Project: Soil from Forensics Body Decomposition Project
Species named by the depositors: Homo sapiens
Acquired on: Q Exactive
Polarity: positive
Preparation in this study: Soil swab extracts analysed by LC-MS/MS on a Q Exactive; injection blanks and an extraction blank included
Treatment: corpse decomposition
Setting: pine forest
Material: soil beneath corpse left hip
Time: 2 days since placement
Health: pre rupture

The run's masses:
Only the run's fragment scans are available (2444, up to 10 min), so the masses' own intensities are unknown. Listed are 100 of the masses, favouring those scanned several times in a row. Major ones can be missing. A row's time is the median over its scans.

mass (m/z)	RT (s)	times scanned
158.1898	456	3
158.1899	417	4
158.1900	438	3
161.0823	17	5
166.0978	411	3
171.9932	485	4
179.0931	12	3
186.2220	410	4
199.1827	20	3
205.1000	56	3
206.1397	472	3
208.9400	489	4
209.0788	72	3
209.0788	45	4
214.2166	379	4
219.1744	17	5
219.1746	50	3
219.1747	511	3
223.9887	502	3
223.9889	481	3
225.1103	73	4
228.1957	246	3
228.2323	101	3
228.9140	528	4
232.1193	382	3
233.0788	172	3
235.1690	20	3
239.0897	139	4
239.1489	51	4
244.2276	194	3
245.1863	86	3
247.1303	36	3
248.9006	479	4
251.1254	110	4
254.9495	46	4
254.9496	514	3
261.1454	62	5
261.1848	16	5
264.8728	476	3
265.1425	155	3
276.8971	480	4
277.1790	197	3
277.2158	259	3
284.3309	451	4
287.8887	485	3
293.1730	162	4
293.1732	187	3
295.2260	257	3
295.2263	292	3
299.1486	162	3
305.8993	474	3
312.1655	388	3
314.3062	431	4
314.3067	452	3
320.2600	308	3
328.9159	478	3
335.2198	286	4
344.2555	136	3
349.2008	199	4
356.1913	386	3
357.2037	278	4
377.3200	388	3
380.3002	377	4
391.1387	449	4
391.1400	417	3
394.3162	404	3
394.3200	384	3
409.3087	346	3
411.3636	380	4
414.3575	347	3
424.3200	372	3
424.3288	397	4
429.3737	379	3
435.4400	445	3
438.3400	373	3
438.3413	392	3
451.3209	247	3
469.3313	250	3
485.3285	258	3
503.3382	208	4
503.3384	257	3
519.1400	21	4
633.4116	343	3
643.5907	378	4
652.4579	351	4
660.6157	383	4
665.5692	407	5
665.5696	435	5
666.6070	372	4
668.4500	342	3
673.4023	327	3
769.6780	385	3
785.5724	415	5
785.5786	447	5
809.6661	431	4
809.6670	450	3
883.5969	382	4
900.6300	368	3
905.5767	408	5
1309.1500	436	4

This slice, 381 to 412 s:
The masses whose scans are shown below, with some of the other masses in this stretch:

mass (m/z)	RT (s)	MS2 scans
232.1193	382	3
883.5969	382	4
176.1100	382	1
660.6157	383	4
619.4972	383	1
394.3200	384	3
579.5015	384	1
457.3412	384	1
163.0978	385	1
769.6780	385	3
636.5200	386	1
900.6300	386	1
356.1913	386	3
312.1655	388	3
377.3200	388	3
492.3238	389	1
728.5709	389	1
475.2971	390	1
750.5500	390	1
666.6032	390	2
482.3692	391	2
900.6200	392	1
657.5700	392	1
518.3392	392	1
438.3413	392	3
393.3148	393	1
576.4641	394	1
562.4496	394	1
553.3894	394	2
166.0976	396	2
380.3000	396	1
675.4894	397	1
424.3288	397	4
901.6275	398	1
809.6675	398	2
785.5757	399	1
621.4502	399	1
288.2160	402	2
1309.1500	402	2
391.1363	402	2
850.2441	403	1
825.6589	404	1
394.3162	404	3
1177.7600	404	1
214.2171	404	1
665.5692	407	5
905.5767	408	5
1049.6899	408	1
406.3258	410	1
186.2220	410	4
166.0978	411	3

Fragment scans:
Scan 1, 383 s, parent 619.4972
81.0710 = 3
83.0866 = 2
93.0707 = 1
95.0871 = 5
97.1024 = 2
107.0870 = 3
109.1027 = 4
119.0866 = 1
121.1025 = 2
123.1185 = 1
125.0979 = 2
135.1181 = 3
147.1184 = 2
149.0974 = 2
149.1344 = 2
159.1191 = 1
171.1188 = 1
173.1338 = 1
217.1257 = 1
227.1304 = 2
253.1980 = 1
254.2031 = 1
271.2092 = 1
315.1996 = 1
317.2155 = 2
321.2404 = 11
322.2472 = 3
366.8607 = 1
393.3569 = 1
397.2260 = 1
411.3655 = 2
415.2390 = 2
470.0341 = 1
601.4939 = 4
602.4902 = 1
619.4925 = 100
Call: Low-mass fragments fit 173.1338 C13H17+, 149.0974 C10H13O+, 135.1181 C10H15+, 119.0866 C9H11+, 93.0707 C7H9+, 83.0866 C6H11+, 81.0710 C6H9+. No formula scored well. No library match.

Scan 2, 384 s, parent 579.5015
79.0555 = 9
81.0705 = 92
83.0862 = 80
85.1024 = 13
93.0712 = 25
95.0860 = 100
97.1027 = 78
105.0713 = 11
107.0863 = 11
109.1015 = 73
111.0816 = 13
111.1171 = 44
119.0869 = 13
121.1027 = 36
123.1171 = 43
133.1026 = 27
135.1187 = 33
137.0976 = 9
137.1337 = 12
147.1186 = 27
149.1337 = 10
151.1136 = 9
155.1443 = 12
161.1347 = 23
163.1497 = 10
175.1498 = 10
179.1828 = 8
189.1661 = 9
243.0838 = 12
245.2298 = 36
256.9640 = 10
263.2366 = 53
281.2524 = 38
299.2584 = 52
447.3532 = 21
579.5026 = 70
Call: Low-mass fragments fit 155.1443 C10H19O+, 149.1337 C11H17+, 137.1337 C10H17+, 123.1171 C9H15+, 111.1171 C8H15+, 111.0816 C7H11O+, 109.1015 C8H13+, 107.0863 C8H11+, 95.0860 C7H11+, 83.0862 C6H11+, 81.0705 C6H9+. No formula scored well. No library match.

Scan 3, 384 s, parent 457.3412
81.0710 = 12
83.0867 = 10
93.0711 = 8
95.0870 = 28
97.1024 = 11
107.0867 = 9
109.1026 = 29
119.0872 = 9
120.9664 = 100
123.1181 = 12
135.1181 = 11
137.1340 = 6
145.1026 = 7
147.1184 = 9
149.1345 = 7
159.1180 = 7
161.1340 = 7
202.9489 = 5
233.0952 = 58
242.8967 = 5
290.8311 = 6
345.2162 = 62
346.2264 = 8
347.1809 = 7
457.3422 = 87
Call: [M+Na]+ of C24H51O4P; best candidate, uncertain: Tris(2-ethylhexyl)phosphate, CCCCC(CC)COP(=O)(OCC(CC)CCCC)OCC(CC)CCCC.

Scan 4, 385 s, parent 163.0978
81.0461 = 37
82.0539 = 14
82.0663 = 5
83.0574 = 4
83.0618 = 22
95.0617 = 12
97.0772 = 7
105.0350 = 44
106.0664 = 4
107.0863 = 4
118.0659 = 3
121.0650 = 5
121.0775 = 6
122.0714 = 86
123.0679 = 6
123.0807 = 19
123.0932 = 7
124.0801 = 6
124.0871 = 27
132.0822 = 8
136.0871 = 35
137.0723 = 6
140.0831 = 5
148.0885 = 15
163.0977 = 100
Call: The ion is C8H11N4+. This scan alone may not settle the call.

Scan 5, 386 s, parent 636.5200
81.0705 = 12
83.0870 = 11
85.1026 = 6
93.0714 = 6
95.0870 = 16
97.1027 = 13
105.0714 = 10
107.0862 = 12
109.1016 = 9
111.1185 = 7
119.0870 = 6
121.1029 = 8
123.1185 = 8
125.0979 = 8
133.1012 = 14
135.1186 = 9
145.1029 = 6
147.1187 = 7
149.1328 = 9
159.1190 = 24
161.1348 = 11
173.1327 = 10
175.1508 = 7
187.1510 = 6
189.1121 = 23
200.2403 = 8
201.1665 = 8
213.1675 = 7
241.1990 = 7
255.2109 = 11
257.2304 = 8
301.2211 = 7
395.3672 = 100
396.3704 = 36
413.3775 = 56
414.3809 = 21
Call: Ion formula probably C38H70NO6+. This scan alone may not settle the call.

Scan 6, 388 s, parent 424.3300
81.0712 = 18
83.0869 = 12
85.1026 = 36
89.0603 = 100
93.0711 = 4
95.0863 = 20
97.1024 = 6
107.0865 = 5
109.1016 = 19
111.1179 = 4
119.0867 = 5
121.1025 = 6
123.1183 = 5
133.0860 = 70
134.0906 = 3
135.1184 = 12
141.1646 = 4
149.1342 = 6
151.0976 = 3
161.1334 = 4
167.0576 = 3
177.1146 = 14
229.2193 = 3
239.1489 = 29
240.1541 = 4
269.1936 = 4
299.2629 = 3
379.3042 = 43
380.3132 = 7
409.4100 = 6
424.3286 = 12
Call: Low-mass fragments fit 119.0867 C9H11+, 109.1016 C8H13+, 97.1024 C7H13+, 95.0863 C7H11+, 89.0603 C4H9O2+. Commonly read as 89.0603 (polyethylene glycol unit), though other structures fit. No formula scored well. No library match.

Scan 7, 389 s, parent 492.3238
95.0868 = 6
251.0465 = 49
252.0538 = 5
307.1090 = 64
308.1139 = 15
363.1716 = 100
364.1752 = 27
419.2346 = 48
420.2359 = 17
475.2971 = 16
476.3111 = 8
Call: [M+NH4]+ of C28H43O4P; best candidate, uncertain: bis(2,4-ditert-butylphenyl) hydrogen phosphate, CC(C)(C)c1ccc(OP(=O)(O)Oc2ccc(C(C)(C)C)cc2C(C)(C)C)c(C(C)(C)C)c1. (p = 0.63).
Possible structures for C28H43O4P [M+NH4]+ (probability): bis(2,4-ditert-butylphenyl) hydrogen phosphate, CC(C)(C)c1ccc(OP(=O)(O)Oc2ccc(C(C)(C)C)cc2C(C)(C)C)c(C(C)(C)C)c1 63% | bis(2,6-ditert-butylphenyl) hydrogen phosphate, CC(C)(C)c1cccc(C(C)(C)C)c1OP(=O)(O)Oc1c(C(C)(C)C)cccc1C(C)(C)C 4% | bis(3,5-ditert-butylphenyl) hydrogen phosphate, CC(C)(C)c1cc(OP(=O)(O)Oc2cc(C(C)(C)C)cc(C(C)(C)C)c2)cc(C(C)(C)C)c1 3% | something else 30%
Peaks: 475.2971 C28H44O4P+ loss of NH3 | 419.2346 C24H36O4P+ loss of C4H11N | 363.1716 C20H28O4P+ | 307.1090 C16H20O4P+ | 251.0465 C12H12O4P+ | 95.0868 C7H11+

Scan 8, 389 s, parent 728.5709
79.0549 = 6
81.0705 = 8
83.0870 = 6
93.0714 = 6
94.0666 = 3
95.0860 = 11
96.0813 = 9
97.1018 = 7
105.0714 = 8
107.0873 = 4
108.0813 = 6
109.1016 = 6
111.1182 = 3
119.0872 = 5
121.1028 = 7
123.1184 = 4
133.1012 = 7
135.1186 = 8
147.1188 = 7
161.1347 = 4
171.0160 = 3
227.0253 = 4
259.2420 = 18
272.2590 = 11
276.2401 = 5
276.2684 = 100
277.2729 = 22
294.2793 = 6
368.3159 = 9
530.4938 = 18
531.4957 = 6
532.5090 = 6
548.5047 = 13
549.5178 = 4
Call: [M+H]+ of HexCer 35:2;O3, C41H77NO9. (p = 0.91).
Peaks: 548.5047 C35H66NO3+ | 532.5090 C35H66NO2+ | 530.4938 C35H64NO2+ | 368.3159 C22H42NO3+ | 294.2793 C19H36NO+ | 276.2684 C19H34N+ | 272.2590 C16H34NO2+ | 259.2420 C19H31+ | 133.1012 C10H13+ | 109.1016 C8H13+ | 108.0813 C7H10N+ | 97.1018 C7H13+ | 96.0813 C6H10N+ | 95.0860 C7H11+ | 81.0705 C6H9+ | 79.0549 C6H7+

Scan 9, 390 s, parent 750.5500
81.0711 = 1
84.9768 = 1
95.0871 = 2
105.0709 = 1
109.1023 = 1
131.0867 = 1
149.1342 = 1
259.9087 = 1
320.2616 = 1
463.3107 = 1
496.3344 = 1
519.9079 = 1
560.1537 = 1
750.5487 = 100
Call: Elutes with scan 8, and together they fit one molecule, C41H77NO9, as [M+H]+ there and [M+Na]+ here. That would make the ion C41H77NNaO9+.

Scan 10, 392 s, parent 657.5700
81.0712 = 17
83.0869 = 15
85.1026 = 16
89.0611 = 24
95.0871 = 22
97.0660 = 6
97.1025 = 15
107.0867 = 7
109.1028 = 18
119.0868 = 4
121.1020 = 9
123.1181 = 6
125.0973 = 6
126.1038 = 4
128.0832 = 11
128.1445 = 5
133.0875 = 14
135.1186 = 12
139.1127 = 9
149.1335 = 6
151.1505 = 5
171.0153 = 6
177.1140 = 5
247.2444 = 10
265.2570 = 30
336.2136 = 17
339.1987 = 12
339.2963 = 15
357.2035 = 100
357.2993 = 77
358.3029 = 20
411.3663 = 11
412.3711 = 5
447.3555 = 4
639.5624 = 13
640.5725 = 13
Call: Mass differences fit H2O to 639.5624. Low-mass fragments fit 149.1335 C11H17+, 139.1127 C9H15O+, 125.0973 C8H13O+, 123.1181 C9H15+, 107.0867 C8H11+, 97.0660 C6H9O+. No formula scored well. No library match.

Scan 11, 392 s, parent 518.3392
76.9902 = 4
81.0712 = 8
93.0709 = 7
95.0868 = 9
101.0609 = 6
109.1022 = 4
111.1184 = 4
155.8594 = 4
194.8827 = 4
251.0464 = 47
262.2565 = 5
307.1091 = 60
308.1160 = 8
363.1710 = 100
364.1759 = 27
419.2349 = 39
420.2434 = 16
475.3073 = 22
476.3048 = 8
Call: Ion formula probably C30H49NO4P+. (p = 0.70).
Peaks: 419.2349 C24H36O4P+ loss of C6H13N | 363.1710 C20H28O4P+ | 307.1091 C16H20O4P+ | 251.0464 C12H12O4P+ | 109.1022 C8H13+ | 93.0709 C7H9+

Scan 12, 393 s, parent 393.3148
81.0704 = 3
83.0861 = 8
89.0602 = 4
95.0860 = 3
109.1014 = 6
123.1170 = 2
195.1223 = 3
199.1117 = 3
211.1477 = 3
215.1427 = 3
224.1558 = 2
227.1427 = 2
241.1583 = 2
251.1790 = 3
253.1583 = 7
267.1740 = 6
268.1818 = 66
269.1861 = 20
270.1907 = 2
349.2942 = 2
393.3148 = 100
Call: [M+H]+ of C28H40O; best candidate, uncertain: Ergosta-4,6,8(14),22-tetraen-3-one, CC(C)C(C)C=CC(C)C1CCC2=C3C=CC4=CC(=O)CCC4(C)C3CCC21C. (p = 0.53).
Possible structures for C28H40O [M+H]+ (probability): Ergosta-4,6,8(14),22-tetraen-3-one, CC(C)C(C)C=CC(C)C1CCC2=C3C=CC4=CC(=O)CCC4(C)C3CCC21C 53% | something else 47%
Peaks: 393.3148 precursor | 268.1818 C19H24O+• | 267.1740 C19H23O+ | 253.1583 C18H21O+ | 251.1790 C19H23+ | 215.1427 C15H19O+ | 211.1477 C16H19+ | 199.1117 C14H15O+ | 109.1014 C8H13+ | 95.0860 C7H11+ | 83.0861 C6H11+

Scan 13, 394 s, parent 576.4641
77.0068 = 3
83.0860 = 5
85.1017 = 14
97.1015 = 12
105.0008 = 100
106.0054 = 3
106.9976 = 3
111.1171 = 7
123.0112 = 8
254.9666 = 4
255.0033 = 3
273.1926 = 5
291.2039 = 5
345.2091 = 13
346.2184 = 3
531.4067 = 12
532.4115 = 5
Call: C32H66NO5S+; most likely C32H62O5S as [M+NH4]+. No structure assigned. (p = 0.80). Likely class: Carboxylic acids and derivatives.
Possible structures for C32H62O5S [M+NH4]+ (probability): CCCCCCCCCCCCCCOC(=O)CCS(=O)CCC(=O)OCCCCCCCCCCCC (in silico) 19% | something else 81%
Peaks: 531.4067 C30H59O5S+ loss of C2H7N | 123.0112 C3H7O3S+ | 111.1171 C8H15+ | 105.0008 C3H5O2S+ | 97.1015 C7H13+ | 85.1017 C6H13+ | 83.0860 C6H11+

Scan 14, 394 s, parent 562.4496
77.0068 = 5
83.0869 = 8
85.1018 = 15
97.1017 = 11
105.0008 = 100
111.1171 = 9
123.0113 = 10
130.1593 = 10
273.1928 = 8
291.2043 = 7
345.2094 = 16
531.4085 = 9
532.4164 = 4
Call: C31H64NO5S+; most likely C31H60O5S as [M+NH4]+. No structure assigned. (p = 0.83).
Peaks: 531.4085 C30H59O5S+ loss of CH5N | 123.0113 C3H7O3S+ | 111.1171 C8H15+ | 105.0008 C3H5O2S+ | 97.1017 C7H13+ | 85.1018 C6H13+ | 77.0068 C2H5OS+

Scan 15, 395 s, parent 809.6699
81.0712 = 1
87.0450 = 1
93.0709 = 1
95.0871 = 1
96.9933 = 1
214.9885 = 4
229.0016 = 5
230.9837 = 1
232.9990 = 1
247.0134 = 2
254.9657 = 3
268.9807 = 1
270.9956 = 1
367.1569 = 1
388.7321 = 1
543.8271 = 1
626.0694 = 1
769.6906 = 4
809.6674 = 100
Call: Low-mass fragments fit 93.0709 C7H9+, 87.0450 C4H7O2+. No formula scored well. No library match.

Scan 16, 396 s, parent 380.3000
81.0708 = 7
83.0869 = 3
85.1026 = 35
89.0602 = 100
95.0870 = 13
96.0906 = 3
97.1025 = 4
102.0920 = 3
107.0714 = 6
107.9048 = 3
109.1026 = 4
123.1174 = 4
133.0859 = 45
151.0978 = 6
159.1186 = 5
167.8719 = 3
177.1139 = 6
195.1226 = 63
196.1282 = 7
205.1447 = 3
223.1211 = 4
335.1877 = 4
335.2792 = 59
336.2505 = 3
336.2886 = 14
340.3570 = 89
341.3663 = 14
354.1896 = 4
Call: C19H42NO6+; most likely C19H38O6 as [M+NH4]+. No structure assigned. This scan alone may not settle the call. (p = 0.91).
Possible structures for C19H38O6 [M+NH4]+ (probability): CCCCCCCCCCOCCOCCOCCOCCOC=O (in silico) 17% | something else 83%
Peaks: 335.2792 C18H39O5+ loss of CH3NO | 195.1226 C8H19O5+ | 133.0859 C6H13O3+ | 123.1174 C9H15+ | 107.0714 C4H11O3+ | 89.0602 C4H9O2+ | 81.0708 C6H9+

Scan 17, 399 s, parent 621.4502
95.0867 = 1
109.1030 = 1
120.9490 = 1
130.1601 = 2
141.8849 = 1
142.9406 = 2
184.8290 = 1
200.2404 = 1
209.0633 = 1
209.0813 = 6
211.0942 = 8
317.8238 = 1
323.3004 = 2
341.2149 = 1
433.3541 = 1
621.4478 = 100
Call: Low-mass fragments fit 130.1601 C8H20N+, 95.0867 C7H11+. No formula scored well. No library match.

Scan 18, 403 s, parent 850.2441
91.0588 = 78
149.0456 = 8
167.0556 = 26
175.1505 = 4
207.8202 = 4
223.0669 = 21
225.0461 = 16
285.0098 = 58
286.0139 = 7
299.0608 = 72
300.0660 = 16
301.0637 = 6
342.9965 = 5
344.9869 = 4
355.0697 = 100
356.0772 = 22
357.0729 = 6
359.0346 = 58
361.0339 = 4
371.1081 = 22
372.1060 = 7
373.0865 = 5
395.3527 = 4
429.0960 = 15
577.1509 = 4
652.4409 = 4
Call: Likely siloxane background ion. (p = 0.95)

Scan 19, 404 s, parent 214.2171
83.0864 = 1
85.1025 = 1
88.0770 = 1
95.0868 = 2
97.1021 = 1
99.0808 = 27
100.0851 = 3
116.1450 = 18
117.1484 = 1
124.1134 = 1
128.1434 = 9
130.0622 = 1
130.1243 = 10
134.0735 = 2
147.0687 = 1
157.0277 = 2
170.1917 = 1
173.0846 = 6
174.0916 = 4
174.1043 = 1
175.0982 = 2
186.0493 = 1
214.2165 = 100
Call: Ion formula probably C13H28NO+. This scan alone may not settle the call.

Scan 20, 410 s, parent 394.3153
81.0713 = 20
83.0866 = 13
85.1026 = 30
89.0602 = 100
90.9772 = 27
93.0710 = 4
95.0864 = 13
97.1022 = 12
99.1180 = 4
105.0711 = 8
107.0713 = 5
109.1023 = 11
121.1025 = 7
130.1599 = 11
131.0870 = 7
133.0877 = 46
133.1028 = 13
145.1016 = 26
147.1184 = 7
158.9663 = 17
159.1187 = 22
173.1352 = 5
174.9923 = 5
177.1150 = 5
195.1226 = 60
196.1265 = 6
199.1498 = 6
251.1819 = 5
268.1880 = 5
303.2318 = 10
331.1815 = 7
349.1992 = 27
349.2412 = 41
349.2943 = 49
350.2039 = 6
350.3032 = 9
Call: Mass differences fit CH3NO to 349.2943. Low-mass fragments fit 145.1016 C11H13+, 130.1599 C8H20N+, 109.1023 C8H13+, 107.0713 C4H11O3+, 105.0711 C8H9+, 97.1022 C7H13+, 95.0864 C7H11+, 89.0602 C4H9O2+, 83.0866 C6H11+. Commonly read as 89.0602 (polyethylene glycol unit), though other structures fit. Tentative formulas, best first: C20H44NO6+, score 0.35. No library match.

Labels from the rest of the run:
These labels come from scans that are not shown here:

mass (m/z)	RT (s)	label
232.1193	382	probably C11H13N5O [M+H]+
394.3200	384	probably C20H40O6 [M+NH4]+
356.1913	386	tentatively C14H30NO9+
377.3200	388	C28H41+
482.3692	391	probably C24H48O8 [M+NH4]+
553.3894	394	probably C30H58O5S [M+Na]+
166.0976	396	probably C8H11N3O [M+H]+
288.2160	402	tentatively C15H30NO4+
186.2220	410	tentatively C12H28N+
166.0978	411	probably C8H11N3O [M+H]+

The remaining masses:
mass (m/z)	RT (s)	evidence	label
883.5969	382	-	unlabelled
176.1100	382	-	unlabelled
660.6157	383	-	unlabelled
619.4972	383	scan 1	unlabelled
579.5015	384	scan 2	unlabelled
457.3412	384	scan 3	tentatively Tris(2-ethylhexyl)phosphate, C24H51O4P [M+Na]+, usually a lab contaminant
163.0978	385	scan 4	probably C8H11N4+
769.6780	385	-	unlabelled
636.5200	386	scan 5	tentatively C38H70NO6+
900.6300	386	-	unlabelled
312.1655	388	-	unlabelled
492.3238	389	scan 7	tentatively bis(2,4-ditert-butylphenyl) hydrogen phosphate, C28H43O4P [M+NH4]+, usually a lab contaminant
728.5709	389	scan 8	HexCer 35:2;O3, C41H77NO9 [M+H]+
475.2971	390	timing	probably [M+H]+ of the molecule that gives 492.3238 (C28H43O4P), usually a lab contaminant
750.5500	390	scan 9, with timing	probably [M+Na]+ of the molecule that gives 728.5709 (HexCer 35:2;O3)
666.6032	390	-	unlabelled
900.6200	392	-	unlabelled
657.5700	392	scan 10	unlabelled
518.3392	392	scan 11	tentatively C30H49NO4P+
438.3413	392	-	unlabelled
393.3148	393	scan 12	tentatively Ergosta-4,6,8(14),22-tetraen-3-one, C28H40O [M+H]+
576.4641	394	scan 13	probably C32H62O5S [M+NH4]+
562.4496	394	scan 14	probably C31H60O5S [M+NH4]+
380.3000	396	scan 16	probably C19H38O6 [M+NH4]+
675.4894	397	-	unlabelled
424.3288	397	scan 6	unlabelled
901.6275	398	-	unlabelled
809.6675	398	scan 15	unlabelled
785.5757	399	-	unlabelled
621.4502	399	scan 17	unlabelled
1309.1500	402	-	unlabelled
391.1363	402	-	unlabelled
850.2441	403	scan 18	probably a siloxane background ion
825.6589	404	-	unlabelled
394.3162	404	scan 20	unlabelled
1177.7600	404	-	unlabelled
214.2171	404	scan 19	tentatively C13H28NO+
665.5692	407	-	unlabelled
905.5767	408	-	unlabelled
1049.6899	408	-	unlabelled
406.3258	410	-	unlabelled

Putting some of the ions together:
- At 389 s, 2 masses probably come from one molecule, tentatively bis(2,4-ditert-butylphenyl) hydrogen phosphate (C28H43O4P), usually a lab contaminant: 492.3238 [M+NH4]+ and 475.2971 [M+H]+.
- At 389 s, 2 masses probably come from one molecule, HexCer 35:2;O3 (C41H77NO9): 728.5709 [M+H]+ and 750.5500 [M+Na]+.